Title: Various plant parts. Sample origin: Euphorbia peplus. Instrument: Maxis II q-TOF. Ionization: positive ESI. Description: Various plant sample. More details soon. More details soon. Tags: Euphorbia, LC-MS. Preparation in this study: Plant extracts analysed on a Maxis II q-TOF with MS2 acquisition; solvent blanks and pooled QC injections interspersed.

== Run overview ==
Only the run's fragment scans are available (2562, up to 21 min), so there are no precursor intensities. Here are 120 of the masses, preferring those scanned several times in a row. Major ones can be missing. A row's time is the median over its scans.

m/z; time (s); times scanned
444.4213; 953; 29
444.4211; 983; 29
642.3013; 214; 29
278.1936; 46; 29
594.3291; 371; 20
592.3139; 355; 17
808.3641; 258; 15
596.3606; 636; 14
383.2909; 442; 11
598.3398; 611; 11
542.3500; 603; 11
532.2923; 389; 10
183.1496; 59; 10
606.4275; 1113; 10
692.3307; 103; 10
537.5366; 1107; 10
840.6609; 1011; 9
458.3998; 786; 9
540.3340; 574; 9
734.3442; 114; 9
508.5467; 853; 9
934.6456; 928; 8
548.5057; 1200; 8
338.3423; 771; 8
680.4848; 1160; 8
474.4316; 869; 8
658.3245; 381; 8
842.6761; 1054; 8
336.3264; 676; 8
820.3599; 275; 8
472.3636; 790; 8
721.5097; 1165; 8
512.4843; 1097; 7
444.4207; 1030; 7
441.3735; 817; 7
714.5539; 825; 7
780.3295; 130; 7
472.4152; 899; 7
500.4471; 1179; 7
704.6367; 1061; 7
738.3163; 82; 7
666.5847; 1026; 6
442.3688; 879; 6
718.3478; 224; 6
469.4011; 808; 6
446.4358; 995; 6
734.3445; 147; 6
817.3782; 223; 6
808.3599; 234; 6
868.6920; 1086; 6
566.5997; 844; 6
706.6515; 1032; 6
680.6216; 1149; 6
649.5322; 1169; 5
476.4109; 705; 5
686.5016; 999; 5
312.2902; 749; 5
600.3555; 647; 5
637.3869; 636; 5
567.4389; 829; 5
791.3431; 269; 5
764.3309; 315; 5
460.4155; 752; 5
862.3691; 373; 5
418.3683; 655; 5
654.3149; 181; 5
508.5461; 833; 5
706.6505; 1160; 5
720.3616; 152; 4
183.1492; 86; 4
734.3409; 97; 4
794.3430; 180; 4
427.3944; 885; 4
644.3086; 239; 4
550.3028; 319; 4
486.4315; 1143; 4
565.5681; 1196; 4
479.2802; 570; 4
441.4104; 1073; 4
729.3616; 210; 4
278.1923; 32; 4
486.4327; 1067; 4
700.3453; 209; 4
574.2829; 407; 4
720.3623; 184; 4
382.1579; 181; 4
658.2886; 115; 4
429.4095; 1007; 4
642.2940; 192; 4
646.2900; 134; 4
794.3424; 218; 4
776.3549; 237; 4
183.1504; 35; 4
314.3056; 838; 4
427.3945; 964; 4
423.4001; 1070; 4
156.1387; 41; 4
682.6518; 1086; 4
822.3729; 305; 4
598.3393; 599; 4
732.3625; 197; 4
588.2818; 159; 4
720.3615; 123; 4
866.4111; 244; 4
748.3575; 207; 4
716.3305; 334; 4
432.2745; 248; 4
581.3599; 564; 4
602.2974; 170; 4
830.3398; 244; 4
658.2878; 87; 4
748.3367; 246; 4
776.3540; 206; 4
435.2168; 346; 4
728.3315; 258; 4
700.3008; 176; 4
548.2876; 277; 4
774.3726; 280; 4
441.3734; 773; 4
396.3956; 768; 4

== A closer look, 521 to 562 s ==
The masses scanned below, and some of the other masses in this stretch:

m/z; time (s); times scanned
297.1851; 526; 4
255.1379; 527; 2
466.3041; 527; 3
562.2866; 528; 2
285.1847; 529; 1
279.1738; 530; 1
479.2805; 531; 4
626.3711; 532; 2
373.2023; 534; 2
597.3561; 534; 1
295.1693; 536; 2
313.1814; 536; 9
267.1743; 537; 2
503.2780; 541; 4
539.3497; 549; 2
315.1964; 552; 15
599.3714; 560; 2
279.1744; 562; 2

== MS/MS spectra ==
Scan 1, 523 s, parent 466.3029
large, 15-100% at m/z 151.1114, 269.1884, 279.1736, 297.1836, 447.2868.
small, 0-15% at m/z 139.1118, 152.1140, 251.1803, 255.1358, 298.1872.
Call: Unknown.

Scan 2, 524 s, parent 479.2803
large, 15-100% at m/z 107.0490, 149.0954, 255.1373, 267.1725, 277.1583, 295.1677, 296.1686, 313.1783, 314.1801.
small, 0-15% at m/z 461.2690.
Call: C30H39O5+; most likely C30H38O5 as [M+H]+. No structure assigned. Confidence 0.78. Class: Prenol lipids.

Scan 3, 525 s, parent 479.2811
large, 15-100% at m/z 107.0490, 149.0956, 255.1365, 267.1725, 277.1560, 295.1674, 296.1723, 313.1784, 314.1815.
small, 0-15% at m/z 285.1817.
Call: C30H39O5+; most likely C30H38O5 as [M+H]+. No structure assigned. A better scan would help confirm this. Confidence 0.73.

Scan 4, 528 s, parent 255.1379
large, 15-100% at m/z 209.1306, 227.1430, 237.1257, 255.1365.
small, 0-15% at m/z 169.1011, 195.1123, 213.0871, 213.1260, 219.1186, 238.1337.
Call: Ion formula C17H19O2+; adduct and structure open. Confidence 0.98.

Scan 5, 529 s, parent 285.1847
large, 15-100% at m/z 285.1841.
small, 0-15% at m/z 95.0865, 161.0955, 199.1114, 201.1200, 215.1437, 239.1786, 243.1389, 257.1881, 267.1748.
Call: Ion formula C19H25O2+; adduct and structure open. Confidence 0.99.
Possible structures (probability): 4-Androsten-11beta-ol-3,17-dione, CC12CC(O)C3C(CCC4=CC(=O)CCC43C)C1CCC2=O as [M+H-H2O]+ 7% | CC1CC2=CC(=O)CCC2=C2CCC3(C)C(=O)CCC3C21 as [M+H]+ 5% | CC12C=CC(O)=CC1=CCC1C2CCC2(C)C(=O)CCC12 as [M+H]+ 5% | other 83%

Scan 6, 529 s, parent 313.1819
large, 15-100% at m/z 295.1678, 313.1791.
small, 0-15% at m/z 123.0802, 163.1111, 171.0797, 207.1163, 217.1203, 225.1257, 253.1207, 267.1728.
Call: Ion formula probably C20H25O3+. Confidence 0.76.

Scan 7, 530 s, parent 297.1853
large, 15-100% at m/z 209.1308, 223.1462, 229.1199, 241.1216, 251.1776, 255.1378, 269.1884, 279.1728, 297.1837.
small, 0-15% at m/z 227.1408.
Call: Ion formula C20H25O2+; adduct and structure open. Confidence 1.00.

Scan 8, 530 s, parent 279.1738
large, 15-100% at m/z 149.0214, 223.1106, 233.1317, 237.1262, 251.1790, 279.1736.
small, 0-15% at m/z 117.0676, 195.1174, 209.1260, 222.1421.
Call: Ion formula probably C20H23O+. Confidence 0.59.

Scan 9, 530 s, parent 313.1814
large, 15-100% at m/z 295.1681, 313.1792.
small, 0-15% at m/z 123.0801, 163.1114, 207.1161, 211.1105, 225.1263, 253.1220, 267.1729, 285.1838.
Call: Ion formula probably C20H25O3+. Confidence 0.76.

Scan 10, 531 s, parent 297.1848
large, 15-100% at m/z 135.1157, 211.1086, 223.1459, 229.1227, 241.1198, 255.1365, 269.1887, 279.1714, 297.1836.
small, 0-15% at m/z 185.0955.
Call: Ion formula C20H25O2+; adduct and structure open. Confidence 1.00.

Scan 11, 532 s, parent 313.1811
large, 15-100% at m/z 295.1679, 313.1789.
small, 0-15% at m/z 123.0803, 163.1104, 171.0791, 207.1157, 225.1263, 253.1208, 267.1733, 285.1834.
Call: Ion formula probably C20H25O3+. Confidence 0.76.

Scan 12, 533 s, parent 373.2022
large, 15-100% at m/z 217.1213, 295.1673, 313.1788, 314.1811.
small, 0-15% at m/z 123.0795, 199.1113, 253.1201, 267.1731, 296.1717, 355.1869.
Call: C22H29O5+; most likely C22H28O5 as [M+H]+. No structure assigned. Confidence 0.83.

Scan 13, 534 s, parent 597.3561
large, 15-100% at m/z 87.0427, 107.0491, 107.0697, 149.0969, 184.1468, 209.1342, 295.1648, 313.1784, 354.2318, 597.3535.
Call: Fragments with one fitting formula: 107.0697 C4H11O3+, 87.0427 C4H7O2+.

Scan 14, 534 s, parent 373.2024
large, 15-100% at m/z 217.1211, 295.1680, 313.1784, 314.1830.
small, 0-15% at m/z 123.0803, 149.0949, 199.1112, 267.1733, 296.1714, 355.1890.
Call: C22H29O5+; most likely C22H28O5 as [M+H]+. No structure assigned. Confidence 0.83.

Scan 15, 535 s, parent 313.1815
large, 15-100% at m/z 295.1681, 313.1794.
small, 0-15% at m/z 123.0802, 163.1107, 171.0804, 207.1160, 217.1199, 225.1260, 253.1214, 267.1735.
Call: Ion formula probably C20H25O3+. Confidence 0.74.

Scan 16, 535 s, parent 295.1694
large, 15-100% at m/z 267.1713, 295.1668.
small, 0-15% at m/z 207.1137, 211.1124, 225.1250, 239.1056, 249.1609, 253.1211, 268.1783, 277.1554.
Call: Ion formula C20H23O2+; adduct and structure open. Confidence 1.00.

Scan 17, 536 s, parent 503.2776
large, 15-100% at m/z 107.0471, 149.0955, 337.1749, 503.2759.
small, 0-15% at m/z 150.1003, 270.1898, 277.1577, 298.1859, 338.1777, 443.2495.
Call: Ion formula probably C30H40NaO5+. A better scan would help confirm this. Confidence 0.77.

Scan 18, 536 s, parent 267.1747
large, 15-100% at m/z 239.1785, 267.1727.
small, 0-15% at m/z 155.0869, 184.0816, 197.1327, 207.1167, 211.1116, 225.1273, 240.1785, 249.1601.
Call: Ion formula probably C19H23O+. Confidence 0.87.

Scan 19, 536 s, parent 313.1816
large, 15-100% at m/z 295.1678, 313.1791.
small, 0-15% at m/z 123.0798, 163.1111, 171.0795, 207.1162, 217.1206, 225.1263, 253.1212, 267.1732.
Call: Ion formula probably C20H25O3+. Confidence 0.76.

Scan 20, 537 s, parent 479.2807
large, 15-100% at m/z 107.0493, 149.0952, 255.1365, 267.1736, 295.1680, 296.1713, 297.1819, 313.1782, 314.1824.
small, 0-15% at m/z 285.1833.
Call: C30H39O5+; most likely C30H38O5 as [M+H]+. No structure assigned. Confidence 0.78.

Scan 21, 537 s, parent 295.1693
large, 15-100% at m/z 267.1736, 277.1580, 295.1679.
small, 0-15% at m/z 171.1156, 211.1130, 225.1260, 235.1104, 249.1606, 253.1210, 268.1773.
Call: Ion formula C20H23O2+; adduct and structure open. A better scan would help confirm this. Confidence 0.98.

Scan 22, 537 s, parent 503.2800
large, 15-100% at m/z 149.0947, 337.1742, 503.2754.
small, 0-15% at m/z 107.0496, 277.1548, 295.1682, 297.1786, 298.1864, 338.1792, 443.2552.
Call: Ion formula probably C30H40NaO5+. A better scan would help confirm this. Confidence 0.72.

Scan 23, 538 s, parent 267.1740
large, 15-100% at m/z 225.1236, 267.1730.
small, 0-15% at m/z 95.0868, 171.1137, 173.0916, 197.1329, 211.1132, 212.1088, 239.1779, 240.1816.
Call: Ion formula probably C19H23O+. A better scan would help confirm this.

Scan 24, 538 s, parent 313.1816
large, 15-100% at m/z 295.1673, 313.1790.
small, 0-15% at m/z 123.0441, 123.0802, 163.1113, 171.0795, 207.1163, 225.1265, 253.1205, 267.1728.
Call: Ion formula probably C20H25O3+. Confidence 0.76.

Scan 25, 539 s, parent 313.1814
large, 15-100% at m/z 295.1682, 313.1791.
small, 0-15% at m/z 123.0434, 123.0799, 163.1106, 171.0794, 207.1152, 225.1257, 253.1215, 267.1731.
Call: Ion formula probably C20H25O3+. Confidence 0.76.

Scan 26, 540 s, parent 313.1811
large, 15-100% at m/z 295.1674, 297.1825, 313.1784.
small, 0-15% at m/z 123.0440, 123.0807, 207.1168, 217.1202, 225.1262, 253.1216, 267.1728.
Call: Ion formula C20H25O3+; adduct and structure open. A better scan would help confirm this. Confidence 0.92.

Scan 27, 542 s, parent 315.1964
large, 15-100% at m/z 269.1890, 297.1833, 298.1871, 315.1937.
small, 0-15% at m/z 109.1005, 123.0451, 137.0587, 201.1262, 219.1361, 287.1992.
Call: Ion formula C20H27O3+; adduct and structure open. Confidence 0.98.

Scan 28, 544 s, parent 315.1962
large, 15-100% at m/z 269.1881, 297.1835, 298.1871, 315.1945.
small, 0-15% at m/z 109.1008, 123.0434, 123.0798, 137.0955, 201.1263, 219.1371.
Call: Ion formula C20H27O3+; adduct and structure open. Confidence 0.98.

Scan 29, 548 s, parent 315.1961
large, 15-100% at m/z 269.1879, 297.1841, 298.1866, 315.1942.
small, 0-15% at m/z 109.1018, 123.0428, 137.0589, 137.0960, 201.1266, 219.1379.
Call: Ion formula C20H27O3+; adduct and structure open. Confidence 0.98.

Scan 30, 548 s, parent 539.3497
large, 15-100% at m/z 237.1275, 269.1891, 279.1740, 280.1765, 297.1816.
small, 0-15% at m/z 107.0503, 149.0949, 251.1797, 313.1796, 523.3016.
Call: Candidate ion formulas, none certain: C30H52O6P+ 0.34.

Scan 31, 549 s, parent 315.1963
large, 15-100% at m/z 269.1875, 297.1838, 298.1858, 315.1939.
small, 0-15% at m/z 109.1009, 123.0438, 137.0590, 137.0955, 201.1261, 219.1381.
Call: Ion formula C20H27O3+; adduct and structure open. Confidence 0.98.

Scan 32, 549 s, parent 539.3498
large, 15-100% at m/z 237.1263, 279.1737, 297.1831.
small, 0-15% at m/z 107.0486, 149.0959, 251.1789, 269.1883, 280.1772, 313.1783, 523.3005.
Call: Candidate ion formulas, none certain: C29H51N2O5S+ 0.09.

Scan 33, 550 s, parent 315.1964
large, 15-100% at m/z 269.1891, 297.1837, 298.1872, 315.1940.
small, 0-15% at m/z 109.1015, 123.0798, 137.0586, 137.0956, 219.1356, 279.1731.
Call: Ion formula C20H27O3+; adduct and structure open. Confidence 0.98.

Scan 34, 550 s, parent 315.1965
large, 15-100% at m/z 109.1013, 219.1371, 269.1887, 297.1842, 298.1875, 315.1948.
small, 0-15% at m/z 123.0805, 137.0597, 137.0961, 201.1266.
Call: Ion formula C20H27O3+; adduct and structure open. Confidence 0.98.

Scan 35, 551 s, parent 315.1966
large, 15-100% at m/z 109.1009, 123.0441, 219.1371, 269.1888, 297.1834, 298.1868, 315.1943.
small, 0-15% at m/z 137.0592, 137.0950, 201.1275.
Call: Ion formula C20H27O3+; adduct and structure open. Confidence 0.98.

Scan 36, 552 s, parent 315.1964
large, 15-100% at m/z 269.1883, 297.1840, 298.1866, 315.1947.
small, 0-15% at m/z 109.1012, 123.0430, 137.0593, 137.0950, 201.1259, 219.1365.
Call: Ion formula C20H27O3+; adduct and structure open. Confidence 0.98.

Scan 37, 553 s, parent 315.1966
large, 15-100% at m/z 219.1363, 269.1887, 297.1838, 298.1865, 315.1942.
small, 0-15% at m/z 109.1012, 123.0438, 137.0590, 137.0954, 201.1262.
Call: Ion formula C20H27O3+; adduct and structure open. Confidence 0.98.

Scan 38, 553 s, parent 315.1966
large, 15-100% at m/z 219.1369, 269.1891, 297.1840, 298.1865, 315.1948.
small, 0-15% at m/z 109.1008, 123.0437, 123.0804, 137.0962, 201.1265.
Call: Ion formula C20H27O3+; adduct and structure open. Confidence 0.98.

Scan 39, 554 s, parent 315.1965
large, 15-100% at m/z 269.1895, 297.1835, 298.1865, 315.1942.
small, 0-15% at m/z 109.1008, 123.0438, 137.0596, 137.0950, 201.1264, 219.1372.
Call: Ion formula C20H27O3+; adduct and structure open. Confidence 0.98.

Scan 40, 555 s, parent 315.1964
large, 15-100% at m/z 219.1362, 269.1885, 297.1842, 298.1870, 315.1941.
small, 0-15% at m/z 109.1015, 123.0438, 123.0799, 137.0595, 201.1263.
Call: Ion formula C20H27O3+; adduct and structure open. Confidence 0.98.

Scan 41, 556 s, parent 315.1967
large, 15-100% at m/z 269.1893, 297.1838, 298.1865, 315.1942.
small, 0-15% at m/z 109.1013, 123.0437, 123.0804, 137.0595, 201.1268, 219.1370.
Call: Ion formula C20H27O3+; adduct and structure open. Confidence 0.98.

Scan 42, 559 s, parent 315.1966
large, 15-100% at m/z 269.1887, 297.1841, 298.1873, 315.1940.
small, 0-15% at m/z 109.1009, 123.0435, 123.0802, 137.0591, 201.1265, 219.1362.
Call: Ion formula C20H27O3+; adduct and structure open. Confidence 0.98.

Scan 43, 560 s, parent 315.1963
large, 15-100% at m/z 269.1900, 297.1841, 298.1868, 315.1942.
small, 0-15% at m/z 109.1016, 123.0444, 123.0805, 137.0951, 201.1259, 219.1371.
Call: Ion formula C20H27O3+; adduct and structure open. Confidence 0.98.

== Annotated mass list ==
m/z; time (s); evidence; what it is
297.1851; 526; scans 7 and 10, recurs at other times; C20H25O2+ (perhaps background, or a peak's tail)
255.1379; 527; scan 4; C17H19O2+
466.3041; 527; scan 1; unassigned
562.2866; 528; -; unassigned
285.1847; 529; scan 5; C19H25O2+
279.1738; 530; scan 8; tentatively C20H23O+
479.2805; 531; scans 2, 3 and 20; probably C30H38O5 [M+H]+
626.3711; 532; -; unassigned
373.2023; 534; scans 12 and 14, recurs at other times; probably C22H28O5 [M+H]+ (perhaps background, or a peak's tail)
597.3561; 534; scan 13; unassigned
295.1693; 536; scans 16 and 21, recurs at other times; C20H23O2+ (perhaps background, or a peak's tail)
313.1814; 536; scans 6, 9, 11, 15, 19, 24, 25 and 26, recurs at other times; tentatively C20H25O3+ (perhaps background, or a peak's tail)
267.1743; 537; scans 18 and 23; tentatively C19H23O+
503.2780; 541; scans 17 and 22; tentatively C30H40NaO5+
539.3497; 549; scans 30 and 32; unassigned
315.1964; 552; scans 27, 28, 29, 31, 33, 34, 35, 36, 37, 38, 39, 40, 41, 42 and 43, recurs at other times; C20H27O3+ (perhaps background, or a peak's tail)
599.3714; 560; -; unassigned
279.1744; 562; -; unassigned